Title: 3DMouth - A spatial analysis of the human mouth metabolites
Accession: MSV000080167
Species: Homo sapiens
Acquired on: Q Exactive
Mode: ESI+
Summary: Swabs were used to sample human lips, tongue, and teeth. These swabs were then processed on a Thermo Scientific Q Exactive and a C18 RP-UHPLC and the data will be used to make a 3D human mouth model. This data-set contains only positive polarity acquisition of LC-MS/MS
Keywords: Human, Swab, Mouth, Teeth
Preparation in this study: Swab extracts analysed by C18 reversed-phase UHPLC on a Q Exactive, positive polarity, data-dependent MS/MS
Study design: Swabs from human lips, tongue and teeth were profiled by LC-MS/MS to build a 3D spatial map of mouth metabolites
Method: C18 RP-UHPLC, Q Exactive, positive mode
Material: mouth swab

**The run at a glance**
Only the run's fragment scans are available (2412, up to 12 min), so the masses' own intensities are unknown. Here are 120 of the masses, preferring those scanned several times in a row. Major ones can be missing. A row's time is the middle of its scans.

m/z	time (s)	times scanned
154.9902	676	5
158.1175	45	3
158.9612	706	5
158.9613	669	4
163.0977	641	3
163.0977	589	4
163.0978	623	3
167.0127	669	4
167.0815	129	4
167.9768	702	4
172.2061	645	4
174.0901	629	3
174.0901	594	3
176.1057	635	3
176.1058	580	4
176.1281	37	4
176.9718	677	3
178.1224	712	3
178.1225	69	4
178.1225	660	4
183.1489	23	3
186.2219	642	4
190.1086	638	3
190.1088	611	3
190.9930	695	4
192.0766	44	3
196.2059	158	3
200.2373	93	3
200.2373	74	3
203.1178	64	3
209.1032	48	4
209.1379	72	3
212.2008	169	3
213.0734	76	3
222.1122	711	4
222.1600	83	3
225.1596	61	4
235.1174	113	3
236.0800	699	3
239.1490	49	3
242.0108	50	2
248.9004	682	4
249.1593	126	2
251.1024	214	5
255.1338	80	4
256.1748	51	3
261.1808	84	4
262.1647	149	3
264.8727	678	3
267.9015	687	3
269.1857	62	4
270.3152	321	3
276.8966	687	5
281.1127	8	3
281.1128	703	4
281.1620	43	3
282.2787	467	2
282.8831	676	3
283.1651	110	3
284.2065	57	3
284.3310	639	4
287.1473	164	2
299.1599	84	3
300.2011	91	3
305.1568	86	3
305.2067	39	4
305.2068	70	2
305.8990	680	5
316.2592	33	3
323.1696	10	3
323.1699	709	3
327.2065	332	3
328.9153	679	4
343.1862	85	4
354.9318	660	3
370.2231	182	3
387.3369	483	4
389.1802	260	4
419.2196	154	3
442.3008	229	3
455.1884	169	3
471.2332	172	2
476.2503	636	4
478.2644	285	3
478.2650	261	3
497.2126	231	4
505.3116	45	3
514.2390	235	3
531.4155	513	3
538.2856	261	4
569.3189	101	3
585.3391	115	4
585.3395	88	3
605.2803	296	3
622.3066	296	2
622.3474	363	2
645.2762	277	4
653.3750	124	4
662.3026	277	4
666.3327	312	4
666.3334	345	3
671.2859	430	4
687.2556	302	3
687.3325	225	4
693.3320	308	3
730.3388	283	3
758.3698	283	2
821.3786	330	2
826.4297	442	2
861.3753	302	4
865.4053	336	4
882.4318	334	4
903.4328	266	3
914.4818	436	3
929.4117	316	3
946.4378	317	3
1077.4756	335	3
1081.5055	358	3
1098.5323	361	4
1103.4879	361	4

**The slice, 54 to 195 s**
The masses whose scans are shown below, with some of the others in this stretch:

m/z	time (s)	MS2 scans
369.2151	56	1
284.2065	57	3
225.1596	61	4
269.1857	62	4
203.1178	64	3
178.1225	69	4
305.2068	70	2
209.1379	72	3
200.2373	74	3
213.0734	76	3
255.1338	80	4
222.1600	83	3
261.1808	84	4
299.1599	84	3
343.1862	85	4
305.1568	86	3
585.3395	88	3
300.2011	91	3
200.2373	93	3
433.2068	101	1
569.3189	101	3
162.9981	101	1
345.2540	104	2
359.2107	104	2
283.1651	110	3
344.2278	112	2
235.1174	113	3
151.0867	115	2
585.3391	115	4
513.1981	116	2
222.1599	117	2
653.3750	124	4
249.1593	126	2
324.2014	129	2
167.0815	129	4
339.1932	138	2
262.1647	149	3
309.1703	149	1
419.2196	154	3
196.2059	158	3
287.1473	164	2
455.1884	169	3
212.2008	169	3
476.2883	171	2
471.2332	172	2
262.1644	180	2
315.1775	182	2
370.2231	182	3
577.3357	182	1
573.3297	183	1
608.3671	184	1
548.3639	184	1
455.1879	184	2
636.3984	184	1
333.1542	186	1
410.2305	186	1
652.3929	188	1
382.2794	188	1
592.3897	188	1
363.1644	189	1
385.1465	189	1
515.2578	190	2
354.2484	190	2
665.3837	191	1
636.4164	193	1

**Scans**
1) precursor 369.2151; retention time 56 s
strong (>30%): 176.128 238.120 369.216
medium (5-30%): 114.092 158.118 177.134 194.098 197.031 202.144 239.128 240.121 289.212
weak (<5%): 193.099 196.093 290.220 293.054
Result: Formula candidates: C17H29N4O5+ 0.12.

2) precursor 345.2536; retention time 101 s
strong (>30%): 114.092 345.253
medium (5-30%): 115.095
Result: Tentative composition C21H33N2O2+.

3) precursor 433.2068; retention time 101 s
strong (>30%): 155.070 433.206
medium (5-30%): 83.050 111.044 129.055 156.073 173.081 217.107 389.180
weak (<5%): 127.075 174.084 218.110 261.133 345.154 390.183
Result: Peaks explained: 217.107 C10H17O5+, 173.081 C8H13O4+. [M+H]+ of C20H32O10; best candidate, uncertain: 1,4,7,14,17,20-hexaoxacyclohexacosane-8,13,21,26-tetrone, O=C1CCCCC(=O)OCCOCCOC(=O)CCCCC(=O)OCCOCCO1.
Candidates for C20H32O10 [M+H]+, with the chance of each:
- 1,4,7,14,17,20-hexaoxacyclohexacosane-8,13,21,26-tetrone, O=C1CCCCC(=O)OCCOCCOC(=O)CCCCC(=O)OCCOCCO1 0.67
- something else 0.33

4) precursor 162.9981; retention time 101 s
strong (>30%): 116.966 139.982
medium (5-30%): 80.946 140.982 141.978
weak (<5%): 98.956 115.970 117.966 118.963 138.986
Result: Reads as inorganic or metal-containing ion.

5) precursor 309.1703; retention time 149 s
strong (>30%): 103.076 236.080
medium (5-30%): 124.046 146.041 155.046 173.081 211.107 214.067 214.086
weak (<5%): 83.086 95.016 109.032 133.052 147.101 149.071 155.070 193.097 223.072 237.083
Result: Reads as calcium adduct ion (CaC14H27N3O2+).

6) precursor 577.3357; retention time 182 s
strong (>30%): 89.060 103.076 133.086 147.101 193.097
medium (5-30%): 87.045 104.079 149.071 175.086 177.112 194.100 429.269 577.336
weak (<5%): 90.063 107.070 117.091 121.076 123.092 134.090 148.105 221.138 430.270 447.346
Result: Low-mass fragments fit 89.060 C4H9O2+, 87.045 C4H7O2+. Often a marker: 89.060 (polyethylene glycol unit); isomers are possible.

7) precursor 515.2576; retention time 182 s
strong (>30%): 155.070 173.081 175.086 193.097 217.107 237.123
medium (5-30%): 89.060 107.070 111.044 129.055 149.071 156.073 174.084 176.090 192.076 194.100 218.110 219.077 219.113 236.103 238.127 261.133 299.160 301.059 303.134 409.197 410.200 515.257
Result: Low-mass fragments fit 107.070 C4H11O3+, 89.060 C4H9O2+.

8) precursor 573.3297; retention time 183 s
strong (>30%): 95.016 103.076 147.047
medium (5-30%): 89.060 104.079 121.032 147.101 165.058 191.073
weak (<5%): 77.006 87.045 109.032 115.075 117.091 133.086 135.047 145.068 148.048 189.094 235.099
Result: Formula candidates: C26H53O11S+ 0.11. Low-mass fragments fit 89.060 C4H9O2+.

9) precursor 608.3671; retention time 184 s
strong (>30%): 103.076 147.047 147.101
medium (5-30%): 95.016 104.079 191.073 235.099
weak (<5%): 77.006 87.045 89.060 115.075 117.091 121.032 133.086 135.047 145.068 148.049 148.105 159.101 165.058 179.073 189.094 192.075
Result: Fragments: 147.101 C7H15O3+, 147.047 C6H11O2S+, 103.076 C5H11O2+. Tentative composition C26H58NO12S+.

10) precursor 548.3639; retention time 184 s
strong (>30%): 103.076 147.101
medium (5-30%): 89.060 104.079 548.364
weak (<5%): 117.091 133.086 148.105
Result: Assigned ions: 147.101 C7H15O3+, 133.086 C6H13O3+, 103.076 C5H11O2+, 89.060 C4H9O2+. [M+NH4]+ of C24H50O12; best candidate, uncertain: COCCOCCOCCOCCOCCOCCOCCOCCOCCOCCOCCOC. Likely class: Organooxygen compounds.
Candidates for C24H50O12 [M+NH4]+, with the chance of each:
- COCCOCCOCCOCCOCCOCCOCCOCCOCCOCCOCCOC 0.56
- something else 0.44

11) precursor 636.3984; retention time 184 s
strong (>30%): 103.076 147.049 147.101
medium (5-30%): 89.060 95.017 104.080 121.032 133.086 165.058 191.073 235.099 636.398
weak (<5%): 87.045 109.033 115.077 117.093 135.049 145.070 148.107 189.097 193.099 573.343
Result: Assigned product ions: 147.101 C7H15O3+, 147.049 C6H11O2S+, 103.076 C5H11O2+. Tentative composition C28H62NO12S+.

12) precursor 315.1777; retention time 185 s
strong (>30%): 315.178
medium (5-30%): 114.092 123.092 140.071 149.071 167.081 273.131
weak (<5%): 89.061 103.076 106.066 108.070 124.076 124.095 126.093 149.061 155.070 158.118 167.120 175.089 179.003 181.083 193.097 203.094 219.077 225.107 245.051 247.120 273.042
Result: Ion formula C14H28NaO6+; adduct and structure open. This ion alone may not settle the call.

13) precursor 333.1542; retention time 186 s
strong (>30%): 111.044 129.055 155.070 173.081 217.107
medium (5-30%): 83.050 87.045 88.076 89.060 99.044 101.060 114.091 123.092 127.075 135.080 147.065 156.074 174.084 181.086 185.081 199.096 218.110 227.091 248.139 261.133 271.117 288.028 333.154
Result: Ion C15H25O8+, likely [M+H]+ of C15H24O8; structure open.

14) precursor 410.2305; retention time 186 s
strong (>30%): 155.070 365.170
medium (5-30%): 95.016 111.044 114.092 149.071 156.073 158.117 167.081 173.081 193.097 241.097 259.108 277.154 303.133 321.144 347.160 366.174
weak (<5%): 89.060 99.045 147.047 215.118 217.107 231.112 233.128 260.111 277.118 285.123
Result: Formula candidates: C20H32N3O6+ 0.15. Precursor loses C2H7N to 365.170.

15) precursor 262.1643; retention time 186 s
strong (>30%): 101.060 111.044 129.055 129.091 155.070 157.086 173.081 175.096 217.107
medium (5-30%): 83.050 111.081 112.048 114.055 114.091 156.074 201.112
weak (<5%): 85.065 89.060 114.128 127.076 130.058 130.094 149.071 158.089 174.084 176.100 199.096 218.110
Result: Ion C12H24NO5+, likely [M+H]+ of C12H23NO5; structure open. A better scan would help confirm this.

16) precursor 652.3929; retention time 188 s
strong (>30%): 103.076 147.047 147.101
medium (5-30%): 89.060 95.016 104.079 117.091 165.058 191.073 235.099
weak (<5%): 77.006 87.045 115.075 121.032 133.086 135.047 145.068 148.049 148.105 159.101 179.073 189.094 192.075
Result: Tentative composition C28H62NO13S+.

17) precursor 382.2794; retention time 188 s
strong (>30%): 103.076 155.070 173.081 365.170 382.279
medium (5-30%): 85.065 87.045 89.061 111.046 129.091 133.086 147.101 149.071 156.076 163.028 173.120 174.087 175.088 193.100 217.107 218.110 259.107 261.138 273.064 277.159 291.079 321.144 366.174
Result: Low-mass fragments fit 111.046 C6H7O2+, 89.061 C4H9O2+, 87.045 C4H7O2+. Often a marker: 89.061 (polyethylene glycol unit); isomers are possible.

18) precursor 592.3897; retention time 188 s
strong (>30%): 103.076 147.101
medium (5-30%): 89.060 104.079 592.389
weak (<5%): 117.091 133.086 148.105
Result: Fragments: 147.101 C7H15O3+, 103.076 C5H11O2+, 89.060 C4H9O2+. [M+NH4]+ of C26H54O13; best candidate, uncertain: COCCOCCOCCOCCOCCOCCOCCOCCOCCOCCOCCOCCOC.
Candidates for C26H54O13 [M+NH4]+, with the chance of each:
- COCCOCCOCCOCCOCCOCCOCCOCCOCCOCCOCCOCCOC 0.58
- something else 0.42

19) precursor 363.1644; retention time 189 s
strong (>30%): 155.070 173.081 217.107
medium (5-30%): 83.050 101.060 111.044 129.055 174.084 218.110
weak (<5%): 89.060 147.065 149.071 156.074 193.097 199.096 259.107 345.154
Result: [M+H]+ of C16H26O9; best candidate, uncertain: O=C(O)CCCCC(=O)OCCOCCOC(=O)CCCCC(=O)O. Likely class: Carboxylic acids and derivatives.
Candidates for C16H26O9 [M+H]+, with the chance of each:
- O=C(O)CCCCC(=O)OCCOCCOC(=O)CCCCC(=O)O 0.57
- something else 0.43

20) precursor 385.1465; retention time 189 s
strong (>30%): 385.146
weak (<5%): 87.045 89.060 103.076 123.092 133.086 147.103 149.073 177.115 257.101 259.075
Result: Appears at about the same time as scan 19, and together they fit one molecule, C16H26O9, as [M+H]+ there and [M+Na]+ here. The ion is then C16H26NaO9+.

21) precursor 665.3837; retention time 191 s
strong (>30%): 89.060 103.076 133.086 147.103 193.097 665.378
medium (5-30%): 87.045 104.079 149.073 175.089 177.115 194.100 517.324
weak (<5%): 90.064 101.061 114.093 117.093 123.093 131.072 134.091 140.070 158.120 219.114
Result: Low-mass fragments fit 89.060 C4H9O2+, 87.045 C4H7O2+. Often a marker: 89.060 (polyethylene glycol unit); isomers are possible.

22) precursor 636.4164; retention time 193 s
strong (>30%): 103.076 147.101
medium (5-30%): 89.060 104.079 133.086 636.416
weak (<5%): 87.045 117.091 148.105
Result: Ion C28H62NO14+, likely [M+NH4]+ of C28H58O14; structure open. Likely class: Organooxygen compounds.
Candidates for C28H58O14 [M+NH4]+, with the chance of each:
- COCCOCCOCCOCCOCCOCCOCCOCCOCCOCCOCCOCCOCCOC 0.49
- something else 0.51

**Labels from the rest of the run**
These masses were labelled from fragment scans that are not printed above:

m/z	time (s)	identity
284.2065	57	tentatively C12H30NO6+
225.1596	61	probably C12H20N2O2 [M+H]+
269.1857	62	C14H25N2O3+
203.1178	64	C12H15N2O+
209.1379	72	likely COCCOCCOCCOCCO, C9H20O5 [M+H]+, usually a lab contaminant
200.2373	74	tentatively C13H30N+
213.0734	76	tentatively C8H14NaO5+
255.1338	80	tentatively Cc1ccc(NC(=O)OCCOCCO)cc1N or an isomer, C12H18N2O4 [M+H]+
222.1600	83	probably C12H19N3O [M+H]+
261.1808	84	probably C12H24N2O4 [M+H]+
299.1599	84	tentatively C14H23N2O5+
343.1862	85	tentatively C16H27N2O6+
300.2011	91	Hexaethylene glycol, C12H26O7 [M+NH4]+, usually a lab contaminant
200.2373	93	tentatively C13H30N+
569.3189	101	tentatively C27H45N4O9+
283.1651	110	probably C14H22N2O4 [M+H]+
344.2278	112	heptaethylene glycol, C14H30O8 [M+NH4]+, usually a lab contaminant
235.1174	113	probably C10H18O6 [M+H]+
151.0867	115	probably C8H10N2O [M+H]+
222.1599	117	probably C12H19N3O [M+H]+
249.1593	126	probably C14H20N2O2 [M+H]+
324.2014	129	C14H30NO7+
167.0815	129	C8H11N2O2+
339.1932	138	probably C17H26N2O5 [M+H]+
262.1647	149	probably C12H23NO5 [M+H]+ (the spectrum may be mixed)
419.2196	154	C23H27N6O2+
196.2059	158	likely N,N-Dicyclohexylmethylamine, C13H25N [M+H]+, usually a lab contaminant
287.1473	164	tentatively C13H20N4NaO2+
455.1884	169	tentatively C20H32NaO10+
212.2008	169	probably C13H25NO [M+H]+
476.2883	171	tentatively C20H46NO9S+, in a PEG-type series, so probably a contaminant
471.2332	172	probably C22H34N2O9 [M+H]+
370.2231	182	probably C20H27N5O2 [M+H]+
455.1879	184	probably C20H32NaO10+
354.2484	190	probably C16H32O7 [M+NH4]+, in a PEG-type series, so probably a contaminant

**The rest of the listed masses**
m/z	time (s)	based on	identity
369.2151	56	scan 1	not assigned
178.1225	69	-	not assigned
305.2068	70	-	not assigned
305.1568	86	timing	probably [M+Na]+ of the molecule that gives 300.2011 (Hexaethylene glycol), usually a lab contaminant
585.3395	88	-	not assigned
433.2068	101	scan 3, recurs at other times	tentatively 1,4,7,14,17,20-hexaoxacyclohexacosane-8,13,21,26-tetrone, C20H32O10 [M+H]+, usually a lab contaminant (perhaps background, or a peak's tail)
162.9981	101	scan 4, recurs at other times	probably an inorganic or metal-containing ion (perhaps background, or a peak's tail)
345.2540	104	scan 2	tentatively C21H33N2O2+
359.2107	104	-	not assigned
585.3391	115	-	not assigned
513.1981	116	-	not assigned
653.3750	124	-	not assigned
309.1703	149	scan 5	probably a calcium adduct ion
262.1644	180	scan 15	probably C12H23NO5 [M+H]+
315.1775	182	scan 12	probably C14H28NaO6+
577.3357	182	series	probably an ethoxylated polymer, one of a series with steps of C2H4O
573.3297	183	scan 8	not assigned
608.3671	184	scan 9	tentatively C26H58NO12S+, in a PEG-type series, so probably a contaminant
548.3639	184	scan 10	tentatively COCCOCCOCCOCCOCCOCCOCCOCCOCCOCCOCCOC, C24H50O12 [M+NH4]+, usually a lab contaminant
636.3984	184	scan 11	tentatively C28H62NO12S+, in a PEG-type series, so probably a contaminant
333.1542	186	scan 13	probably C15H24O8 [M+H]+
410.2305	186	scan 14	not assigned
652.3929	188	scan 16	tentatively C28H62NO13S+, in a PEG-type series, so probably a contaminant
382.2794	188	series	probably an ethoxylated polymer, one of a series with steps of C2H4O
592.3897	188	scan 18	tentatively COCCOCCOCCOCCOCCOCCOCCOCCOCCOCCOCCOCCOC, C26H54O13 [M+NH4]+, usually a lab contaminant
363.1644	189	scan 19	tentatively O=C(O)CCCCC(=O)OCCOCCOC(=O)CCCCC(=O)O, C16H26O9 [M+H]+, usually a lab contaminant
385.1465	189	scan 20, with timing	probably [M+Na]+ of the molecule that gives 363.1644 (tentatively O=C(O)CCCCC(=O)OCCOCCOC(=O)CCCCC(=O)O), usually a lab contaminant
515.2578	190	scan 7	not assigned
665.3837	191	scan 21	not assigned
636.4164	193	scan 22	probably C28H58O14 [M+NH4]+, in a PEG-type series, so probably a contaminant

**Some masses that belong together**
- At 91 s, 2 masses probably come from one molecule, Hexaethylene glycol (C12H26O7), usually a lab contaminant: 300.2011 [M+NH4]+ and 305.1568 [M+Na]+.
- At 189 s, 2 masses probably come from one molecule, tentatively O=C(O)CCCCC(=O)OCCOCCOC(=O)CCCCC(=O)O (C16H26O9), usually a lab contaminant: 363.1644 [M+H]+ and 385.1465 [M+Na]+.